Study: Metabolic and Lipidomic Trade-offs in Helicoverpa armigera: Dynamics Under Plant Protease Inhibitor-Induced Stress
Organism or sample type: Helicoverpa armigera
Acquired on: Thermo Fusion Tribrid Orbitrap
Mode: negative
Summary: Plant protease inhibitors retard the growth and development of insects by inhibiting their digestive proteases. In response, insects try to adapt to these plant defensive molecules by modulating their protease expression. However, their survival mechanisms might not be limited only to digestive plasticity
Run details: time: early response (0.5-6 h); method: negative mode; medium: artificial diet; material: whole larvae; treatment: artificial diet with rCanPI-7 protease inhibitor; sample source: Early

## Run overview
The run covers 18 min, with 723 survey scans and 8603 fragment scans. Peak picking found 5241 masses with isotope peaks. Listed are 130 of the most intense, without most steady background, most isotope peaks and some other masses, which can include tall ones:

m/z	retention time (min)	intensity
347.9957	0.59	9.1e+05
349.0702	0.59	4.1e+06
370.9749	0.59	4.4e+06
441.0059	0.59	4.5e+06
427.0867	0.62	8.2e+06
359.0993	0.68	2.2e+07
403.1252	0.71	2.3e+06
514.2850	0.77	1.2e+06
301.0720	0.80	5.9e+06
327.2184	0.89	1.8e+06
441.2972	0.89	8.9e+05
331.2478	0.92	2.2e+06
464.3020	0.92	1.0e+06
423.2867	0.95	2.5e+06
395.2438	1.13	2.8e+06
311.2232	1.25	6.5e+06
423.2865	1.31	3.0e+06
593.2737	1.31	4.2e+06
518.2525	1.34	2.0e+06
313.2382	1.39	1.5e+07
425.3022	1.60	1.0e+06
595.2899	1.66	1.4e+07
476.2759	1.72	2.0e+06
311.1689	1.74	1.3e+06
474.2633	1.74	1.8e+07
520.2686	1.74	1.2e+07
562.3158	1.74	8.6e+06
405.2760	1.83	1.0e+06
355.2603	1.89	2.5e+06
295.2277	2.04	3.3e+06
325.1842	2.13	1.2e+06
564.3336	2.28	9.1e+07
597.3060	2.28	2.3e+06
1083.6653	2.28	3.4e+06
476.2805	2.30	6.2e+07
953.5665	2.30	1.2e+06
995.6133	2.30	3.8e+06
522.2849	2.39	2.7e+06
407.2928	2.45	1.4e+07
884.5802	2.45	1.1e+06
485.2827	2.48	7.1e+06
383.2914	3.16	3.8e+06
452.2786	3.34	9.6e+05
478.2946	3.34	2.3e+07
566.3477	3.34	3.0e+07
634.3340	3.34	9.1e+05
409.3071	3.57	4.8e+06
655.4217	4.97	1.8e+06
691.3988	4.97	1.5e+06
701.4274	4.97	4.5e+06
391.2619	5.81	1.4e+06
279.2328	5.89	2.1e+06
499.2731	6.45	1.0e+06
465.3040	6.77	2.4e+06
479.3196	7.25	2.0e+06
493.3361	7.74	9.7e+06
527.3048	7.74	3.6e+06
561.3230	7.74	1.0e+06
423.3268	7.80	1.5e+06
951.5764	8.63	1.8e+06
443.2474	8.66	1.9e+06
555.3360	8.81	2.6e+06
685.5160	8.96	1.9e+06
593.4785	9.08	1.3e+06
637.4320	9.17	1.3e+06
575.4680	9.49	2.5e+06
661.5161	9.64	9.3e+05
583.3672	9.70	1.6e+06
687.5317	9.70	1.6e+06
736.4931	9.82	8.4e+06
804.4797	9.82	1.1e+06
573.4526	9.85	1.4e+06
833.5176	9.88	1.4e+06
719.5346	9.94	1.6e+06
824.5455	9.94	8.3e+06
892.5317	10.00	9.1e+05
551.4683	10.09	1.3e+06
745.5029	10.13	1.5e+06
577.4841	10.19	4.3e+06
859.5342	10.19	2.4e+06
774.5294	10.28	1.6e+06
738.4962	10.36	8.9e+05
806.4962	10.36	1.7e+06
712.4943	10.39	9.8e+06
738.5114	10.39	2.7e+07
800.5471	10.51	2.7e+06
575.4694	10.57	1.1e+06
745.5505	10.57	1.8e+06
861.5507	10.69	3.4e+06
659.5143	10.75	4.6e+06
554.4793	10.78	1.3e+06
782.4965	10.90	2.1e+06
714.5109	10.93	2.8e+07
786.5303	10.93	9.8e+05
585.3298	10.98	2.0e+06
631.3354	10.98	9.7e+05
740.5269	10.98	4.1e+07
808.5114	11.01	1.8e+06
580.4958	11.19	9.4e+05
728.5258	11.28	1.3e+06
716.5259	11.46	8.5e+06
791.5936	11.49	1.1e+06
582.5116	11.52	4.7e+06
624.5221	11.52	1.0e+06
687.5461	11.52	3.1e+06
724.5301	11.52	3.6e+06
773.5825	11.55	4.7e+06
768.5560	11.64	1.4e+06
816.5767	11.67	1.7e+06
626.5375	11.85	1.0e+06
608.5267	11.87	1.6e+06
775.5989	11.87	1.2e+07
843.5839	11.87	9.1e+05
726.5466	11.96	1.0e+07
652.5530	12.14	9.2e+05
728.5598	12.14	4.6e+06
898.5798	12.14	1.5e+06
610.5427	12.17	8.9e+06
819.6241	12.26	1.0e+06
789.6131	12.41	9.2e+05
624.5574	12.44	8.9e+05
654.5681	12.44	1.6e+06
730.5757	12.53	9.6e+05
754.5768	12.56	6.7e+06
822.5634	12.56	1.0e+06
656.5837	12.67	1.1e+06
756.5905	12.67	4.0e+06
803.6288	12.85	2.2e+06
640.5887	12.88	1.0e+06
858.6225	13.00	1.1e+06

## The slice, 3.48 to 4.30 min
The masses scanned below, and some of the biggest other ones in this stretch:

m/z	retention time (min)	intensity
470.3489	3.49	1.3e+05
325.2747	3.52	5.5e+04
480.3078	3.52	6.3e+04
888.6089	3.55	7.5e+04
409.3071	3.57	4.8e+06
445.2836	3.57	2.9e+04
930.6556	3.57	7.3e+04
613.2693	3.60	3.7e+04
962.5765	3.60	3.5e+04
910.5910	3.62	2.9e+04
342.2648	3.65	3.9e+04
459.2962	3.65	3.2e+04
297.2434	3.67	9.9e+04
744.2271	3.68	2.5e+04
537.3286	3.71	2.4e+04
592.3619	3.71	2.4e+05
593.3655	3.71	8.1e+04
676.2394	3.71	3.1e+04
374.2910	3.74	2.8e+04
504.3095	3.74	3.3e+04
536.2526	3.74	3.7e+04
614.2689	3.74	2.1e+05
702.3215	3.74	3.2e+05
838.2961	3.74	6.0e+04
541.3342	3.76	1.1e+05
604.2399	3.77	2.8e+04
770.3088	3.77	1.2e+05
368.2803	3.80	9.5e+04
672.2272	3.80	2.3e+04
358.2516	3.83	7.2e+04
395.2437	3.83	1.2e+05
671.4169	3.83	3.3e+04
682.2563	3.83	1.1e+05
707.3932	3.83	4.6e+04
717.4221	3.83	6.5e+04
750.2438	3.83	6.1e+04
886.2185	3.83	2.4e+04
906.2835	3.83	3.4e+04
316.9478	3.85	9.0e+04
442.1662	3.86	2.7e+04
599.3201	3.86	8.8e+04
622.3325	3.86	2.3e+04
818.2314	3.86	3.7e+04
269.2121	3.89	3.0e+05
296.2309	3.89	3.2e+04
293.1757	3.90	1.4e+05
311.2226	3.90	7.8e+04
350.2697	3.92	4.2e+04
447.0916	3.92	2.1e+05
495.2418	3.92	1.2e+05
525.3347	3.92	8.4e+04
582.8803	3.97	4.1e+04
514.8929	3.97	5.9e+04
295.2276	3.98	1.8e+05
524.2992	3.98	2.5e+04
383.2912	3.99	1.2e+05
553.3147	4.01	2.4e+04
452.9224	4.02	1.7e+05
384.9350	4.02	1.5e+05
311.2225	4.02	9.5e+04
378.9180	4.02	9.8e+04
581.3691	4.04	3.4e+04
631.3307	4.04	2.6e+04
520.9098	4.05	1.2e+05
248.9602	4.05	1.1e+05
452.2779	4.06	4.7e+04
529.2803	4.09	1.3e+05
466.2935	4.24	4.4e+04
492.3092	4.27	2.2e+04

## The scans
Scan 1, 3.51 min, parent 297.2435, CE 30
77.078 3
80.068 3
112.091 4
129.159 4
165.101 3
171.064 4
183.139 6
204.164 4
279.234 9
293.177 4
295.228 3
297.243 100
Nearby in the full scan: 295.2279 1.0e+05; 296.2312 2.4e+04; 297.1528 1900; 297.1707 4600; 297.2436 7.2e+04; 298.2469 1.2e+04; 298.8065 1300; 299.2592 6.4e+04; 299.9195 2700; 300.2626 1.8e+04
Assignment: The ion is C18H33O3-.

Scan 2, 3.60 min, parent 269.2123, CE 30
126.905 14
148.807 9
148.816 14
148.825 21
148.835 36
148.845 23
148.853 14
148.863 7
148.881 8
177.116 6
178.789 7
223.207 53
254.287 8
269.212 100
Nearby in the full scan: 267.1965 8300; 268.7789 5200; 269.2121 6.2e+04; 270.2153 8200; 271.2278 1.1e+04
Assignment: The ion is C16H29O3-.

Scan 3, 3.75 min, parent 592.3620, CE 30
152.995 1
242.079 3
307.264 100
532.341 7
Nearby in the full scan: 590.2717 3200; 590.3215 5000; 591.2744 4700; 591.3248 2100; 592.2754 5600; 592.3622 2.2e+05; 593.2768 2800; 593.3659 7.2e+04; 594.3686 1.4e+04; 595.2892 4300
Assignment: Tentatively the lipid LPC 20:2 (C28H54NO7P, [M+HCOO]-). Estimated probability 0.56.
Peak formulas, by exact mass: 532.341 C27H51NO7P- (C2H4O2 lost); 307.264 C20H35O2-

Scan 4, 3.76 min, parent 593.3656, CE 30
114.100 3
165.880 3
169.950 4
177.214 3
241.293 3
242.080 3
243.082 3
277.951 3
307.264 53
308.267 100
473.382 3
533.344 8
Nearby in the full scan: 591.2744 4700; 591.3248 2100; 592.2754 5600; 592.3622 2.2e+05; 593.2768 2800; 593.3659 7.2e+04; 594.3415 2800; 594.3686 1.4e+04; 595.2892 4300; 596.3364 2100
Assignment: The ion is C29H55NO9P-. What was isolated is the M+1 isotope of that ion.

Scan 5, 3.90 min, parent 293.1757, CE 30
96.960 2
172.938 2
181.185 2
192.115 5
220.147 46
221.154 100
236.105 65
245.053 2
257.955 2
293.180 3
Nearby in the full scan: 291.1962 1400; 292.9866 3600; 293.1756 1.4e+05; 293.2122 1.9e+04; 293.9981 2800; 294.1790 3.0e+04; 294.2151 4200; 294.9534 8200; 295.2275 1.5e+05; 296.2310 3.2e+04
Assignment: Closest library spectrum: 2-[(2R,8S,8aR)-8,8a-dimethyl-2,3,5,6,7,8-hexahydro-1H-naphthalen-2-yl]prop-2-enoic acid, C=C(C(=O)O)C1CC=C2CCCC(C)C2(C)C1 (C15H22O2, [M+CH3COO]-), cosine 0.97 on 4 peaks; too weak to name it. Ranked ion formulas (unconfirmed): C17H25O4- 0.90.

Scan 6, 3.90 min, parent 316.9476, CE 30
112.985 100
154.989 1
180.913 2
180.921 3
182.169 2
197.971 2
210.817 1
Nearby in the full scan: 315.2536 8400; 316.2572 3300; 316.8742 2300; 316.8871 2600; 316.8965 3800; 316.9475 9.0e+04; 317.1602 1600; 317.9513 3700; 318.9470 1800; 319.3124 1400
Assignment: Reads as inorganic or metal-containing ion. Estimated probability 0.80.

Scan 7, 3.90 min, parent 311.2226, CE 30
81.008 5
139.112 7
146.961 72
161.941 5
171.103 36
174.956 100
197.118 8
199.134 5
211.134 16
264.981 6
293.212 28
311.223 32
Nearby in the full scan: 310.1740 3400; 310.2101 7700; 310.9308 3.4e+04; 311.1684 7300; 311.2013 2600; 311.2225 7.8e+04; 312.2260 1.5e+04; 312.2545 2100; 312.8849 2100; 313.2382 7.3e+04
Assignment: Ion formula probably C18H31O4-. Much of the strong signal is not assigned to this ion.

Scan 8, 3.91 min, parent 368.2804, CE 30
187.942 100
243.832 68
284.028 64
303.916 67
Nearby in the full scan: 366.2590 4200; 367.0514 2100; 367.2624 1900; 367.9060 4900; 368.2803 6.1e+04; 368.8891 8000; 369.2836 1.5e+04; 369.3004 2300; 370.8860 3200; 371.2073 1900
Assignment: Ion formula probably C21H38NO4-. Much of the strong signal is not assigned to this ion.

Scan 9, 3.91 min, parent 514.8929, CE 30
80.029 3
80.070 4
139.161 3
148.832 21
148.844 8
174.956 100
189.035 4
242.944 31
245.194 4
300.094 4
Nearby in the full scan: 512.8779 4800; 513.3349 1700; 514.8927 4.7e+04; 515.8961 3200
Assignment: Reads as inorganic or metal-containing ion. Estimated probability 0.80.

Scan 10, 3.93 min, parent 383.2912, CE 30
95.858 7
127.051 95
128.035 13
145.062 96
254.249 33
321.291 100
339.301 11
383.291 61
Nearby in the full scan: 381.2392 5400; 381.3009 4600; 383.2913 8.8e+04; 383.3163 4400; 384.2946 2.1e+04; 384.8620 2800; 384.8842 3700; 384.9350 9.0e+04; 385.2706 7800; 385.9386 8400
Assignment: Likely Gln-C16:0, CCCCCCCCCCCCCCCC(=O)NC(CCC(N)=O)C(=O)O or a close isomer (C21H40N2O4, [M-H]-). Estimated probability 0.86. Class: Carboxylic acids and derivatives.
Peak formulas, by exact mass: 383.291 precursor; 339.301 C20H39N2O2- (CO2 lost); 321.291 C20H37N2O- (CH2O3 lost); 254.249 C16H32NO-; 145.062 C5H9N2O3-; 128.035 C5H6NO3-; 127.051 C5H7N2O2-

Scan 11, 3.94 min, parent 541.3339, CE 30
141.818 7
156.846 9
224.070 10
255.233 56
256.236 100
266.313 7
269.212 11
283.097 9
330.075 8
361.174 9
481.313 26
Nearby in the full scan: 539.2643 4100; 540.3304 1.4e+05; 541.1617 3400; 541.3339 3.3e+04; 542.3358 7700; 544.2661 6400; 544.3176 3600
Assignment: The ion is C25H51NO9P-. What was isolated is the M+1 isotope of that ion.

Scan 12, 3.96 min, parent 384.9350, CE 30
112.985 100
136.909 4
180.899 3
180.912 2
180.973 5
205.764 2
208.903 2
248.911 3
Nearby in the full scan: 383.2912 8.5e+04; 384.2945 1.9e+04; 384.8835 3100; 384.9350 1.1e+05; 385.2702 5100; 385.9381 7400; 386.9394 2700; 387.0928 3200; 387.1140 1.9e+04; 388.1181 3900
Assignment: Likely salt cluster ion: C6O6F9Na2-. Estimated probability 0.94.

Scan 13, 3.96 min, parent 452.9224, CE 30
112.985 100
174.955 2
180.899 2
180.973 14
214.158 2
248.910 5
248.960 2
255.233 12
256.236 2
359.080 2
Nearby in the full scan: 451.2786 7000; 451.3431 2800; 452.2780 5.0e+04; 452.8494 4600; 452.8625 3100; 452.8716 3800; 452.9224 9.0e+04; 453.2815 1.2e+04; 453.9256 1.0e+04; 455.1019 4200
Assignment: Reads as inorganic or metal-containing ion. Estimated probability 0.80.

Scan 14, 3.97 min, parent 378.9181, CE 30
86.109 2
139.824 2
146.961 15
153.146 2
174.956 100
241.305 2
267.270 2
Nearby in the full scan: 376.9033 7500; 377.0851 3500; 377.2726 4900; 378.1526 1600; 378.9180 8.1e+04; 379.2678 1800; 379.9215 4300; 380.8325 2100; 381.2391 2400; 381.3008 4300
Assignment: Reads as inorganic or metal-containing ion. Estimated probability 0.65.

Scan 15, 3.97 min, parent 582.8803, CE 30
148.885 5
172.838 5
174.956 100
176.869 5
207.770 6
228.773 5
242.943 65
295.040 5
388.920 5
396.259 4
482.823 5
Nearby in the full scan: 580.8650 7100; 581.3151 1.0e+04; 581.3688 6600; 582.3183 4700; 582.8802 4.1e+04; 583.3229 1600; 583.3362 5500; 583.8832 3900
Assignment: Reads as inorganic or metal-containing ion. A better scan would help confirm this. Estimated probability 0.78.

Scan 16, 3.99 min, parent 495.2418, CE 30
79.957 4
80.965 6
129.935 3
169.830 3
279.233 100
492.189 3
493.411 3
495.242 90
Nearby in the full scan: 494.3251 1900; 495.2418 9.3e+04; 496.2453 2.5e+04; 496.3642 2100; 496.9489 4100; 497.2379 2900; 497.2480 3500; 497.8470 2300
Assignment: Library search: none. Ranked ion formulas (unconfirmed): C26H39O7S- 0.77. If right, neutral C26H40O7S, [M-H]-. If C26H39O7S-: peaks explained: 279.233 C18H31O2-, 80.965 HO3S-.

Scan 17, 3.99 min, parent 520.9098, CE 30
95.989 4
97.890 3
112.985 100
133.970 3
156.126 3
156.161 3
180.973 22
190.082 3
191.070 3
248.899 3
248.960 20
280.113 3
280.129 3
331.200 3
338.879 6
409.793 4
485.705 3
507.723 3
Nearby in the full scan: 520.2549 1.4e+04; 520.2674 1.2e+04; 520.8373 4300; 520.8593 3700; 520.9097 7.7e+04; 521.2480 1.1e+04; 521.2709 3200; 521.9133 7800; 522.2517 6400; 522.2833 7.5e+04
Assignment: Reads as inorganic or metal-containing ion. Estimated probability 0.80.

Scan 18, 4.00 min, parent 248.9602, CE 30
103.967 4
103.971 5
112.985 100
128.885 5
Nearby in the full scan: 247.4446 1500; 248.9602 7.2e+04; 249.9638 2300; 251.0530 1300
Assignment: Reads as inorganic or metal-containing ion. Estimated probability 0.65.

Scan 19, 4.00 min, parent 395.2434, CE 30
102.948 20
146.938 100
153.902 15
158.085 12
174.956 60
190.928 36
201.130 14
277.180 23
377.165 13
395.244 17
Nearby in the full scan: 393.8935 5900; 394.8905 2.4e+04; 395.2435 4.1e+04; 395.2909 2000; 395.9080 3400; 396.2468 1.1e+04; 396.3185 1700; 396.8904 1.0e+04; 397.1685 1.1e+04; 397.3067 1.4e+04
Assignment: Ion formula probably C22H35O6-. A better scan would help confirm this. Much of the strong signal is not assigned to this ion.

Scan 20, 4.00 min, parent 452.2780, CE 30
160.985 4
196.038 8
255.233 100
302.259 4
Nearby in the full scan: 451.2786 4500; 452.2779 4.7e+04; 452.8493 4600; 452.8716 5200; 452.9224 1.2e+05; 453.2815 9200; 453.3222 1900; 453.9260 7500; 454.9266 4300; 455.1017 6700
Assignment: Likely the lipid LPE 16:0 (C21H44NO7P, [M-H]-). Estimated probability 0.81.
Peak formulas, by exact mass: 255.233 C16H31O2-; 196.038 C5H11NO5P-

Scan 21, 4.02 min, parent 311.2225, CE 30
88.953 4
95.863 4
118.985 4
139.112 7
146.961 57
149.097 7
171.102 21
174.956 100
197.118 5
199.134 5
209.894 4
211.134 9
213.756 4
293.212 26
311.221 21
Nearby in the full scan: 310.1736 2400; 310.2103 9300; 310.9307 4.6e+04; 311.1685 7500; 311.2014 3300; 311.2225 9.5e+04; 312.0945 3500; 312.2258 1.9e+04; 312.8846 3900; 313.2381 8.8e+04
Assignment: Ion formula probably C18H31O4-. Much of the strong signal is not assigned to this ion.

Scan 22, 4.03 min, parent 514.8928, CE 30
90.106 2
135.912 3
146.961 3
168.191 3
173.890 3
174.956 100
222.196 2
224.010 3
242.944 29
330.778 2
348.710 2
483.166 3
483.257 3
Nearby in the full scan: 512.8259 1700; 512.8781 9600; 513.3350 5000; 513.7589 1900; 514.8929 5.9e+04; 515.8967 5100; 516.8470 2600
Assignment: Reads as inorganic or metal-containing ion. A better scan would help confirm this. Estimated probability 0.78.

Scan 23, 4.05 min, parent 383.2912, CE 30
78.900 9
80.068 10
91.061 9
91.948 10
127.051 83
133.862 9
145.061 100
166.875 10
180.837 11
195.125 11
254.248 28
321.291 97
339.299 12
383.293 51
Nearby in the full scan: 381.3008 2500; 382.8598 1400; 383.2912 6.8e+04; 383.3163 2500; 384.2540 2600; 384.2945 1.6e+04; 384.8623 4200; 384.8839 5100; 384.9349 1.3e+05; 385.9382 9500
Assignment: Likely Gln-C16:0, CCCCCCCCCCCCCCCC(=O)NC(CCC(N)=O)C(=O)O or a close isomer (C21H40N2O4, [M-H]-). Estimated probability 0.83. Class: Carboxylic acids and derivatives.
Peak formulas, by exact mass: 383.293 precursor; 321.291 C20H37N2O- (CH2O3 lost); 254.248 C16H32NO-; 145.061 C5H9N2O3-; 127.051 C5H7N2O2-

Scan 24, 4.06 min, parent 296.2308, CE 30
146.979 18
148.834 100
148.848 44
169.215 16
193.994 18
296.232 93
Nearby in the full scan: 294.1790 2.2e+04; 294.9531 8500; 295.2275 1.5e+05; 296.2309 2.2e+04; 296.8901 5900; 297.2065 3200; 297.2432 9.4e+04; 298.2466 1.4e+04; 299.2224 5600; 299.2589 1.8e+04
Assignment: Reads as inorganic or metal-containing ion. Estimated probability 0.80.

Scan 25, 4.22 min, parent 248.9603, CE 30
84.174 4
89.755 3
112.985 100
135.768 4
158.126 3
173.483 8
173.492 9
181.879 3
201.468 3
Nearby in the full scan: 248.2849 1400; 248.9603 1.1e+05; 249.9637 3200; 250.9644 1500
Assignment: Reads as inorganic or metal-containing ion. A better scan would help confirm this. Estimated probability 0.78.

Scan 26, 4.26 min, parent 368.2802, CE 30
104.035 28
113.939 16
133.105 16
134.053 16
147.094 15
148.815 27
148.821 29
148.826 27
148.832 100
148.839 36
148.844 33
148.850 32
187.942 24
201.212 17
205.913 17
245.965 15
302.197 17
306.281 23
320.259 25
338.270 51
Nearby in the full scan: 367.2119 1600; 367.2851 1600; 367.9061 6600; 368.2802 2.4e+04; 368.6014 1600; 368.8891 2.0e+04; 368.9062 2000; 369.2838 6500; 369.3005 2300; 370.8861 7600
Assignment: The ion is C21H38NO4-. A better scan would help confirm this. Much of the strong signal is not assigned to this ion.

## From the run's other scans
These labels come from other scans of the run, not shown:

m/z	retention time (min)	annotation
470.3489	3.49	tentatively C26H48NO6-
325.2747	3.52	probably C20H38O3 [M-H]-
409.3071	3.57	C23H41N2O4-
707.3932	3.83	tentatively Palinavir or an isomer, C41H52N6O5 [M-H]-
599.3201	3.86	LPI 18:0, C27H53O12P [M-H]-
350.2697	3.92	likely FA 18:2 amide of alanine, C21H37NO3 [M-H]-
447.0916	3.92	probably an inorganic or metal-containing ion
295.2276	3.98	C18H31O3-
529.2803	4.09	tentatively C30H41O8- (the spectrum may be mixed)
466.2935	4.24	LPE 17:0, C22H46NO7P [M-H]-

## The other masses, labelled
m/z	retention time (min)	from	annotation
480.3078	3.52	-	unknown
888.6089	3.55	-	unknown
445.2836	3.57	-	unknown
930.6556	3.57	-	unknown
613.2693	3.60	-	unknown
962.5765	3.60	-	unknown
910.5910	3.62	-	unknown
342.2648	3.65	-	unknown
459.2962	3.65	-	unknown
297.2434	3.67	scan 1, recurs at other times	probably C18H33O3- (perhaps background, or a peak's tail)
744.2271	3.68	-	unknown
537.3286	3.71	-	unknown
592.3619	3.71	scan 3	tentatively LPC 20:2, C28H54NO7P [M+HCOO]-
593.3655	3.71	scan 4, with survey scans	probably an isotope peak of 592.3619
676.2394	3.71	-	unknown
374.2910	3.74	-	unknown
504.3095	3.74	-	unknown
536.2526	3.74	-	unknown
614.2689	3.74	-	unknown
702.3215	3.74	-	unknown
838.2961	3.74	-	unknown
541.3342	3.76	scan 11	perhaps an isotope peak of C25H51NO9P-
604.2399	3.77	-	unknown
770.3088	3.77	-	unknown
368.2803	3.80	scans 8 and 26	tentatively C21H38NO4- (the spectrum may be mixed)
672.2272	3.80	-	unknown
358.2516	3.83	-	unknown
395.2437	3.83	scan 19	tentatively C22H35O6- (the spectrum may be mixed)
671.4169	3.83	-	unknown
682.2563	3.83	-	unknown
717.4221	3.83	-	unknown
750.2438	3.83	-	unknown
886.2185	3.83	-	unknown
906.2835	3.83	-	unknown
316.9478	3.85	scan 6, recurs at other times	probably an inorganic or metal-containing ion (perhaps background, or a peak's tail)
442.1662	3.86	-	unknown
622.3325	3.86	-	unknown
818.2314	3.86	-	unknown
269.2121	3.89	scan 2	probably C16H29O3-
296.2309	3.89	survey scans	probably an isotope peak of 295.2276
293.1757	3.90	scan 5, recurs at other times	unknown (perhaps background, or a peak's tail)
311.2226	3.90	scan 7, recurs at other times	tentatively C18H31O4- (the spectrum may be mixed) (perhaps background, or a peak's tail)
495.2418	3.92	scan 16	unknown
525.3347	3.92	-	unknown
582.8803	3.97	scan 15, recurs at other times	probably an inorganic or metal-containing ion (perhaps background, or a peak's tail)
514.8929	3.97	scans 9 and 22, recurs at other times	probably an inorganic or metal-containing ion (perhaps background, or a peak's tail)
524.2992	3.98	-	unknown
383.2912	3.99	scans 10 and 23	likely Gln-C16:0 or an isomer, C21H40N2O4 [M-H]-
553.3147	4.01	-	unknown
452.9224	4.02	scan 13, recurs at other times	probably an inorganic or metal-containing ion (perhaps background, or a peak's tail)
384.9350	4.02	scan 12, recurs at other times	probably a salt cluster ion (perhaps background, or a peak's tail)
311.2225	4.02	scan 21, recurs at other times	tentatively C18H31O4- (the spectrum may be mixed) (perhaps background, or a peak's tail)
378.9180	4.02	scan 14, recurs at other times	probably an inorganic or metal-containing ion (perhaps background, or a peak's tail)
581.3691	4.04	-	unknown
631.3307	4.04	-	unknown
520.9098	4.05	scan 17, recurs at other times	probably an inorganic or metal-containing ion (perhaps background, or a peak's tail)
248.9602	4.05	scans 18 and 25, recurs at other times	probably an inorganic or metal-containing ion (perhaps background, or a peak's tail)
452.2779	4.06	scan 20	likely LPE 16:0, C21H44NO7P [M-H]-
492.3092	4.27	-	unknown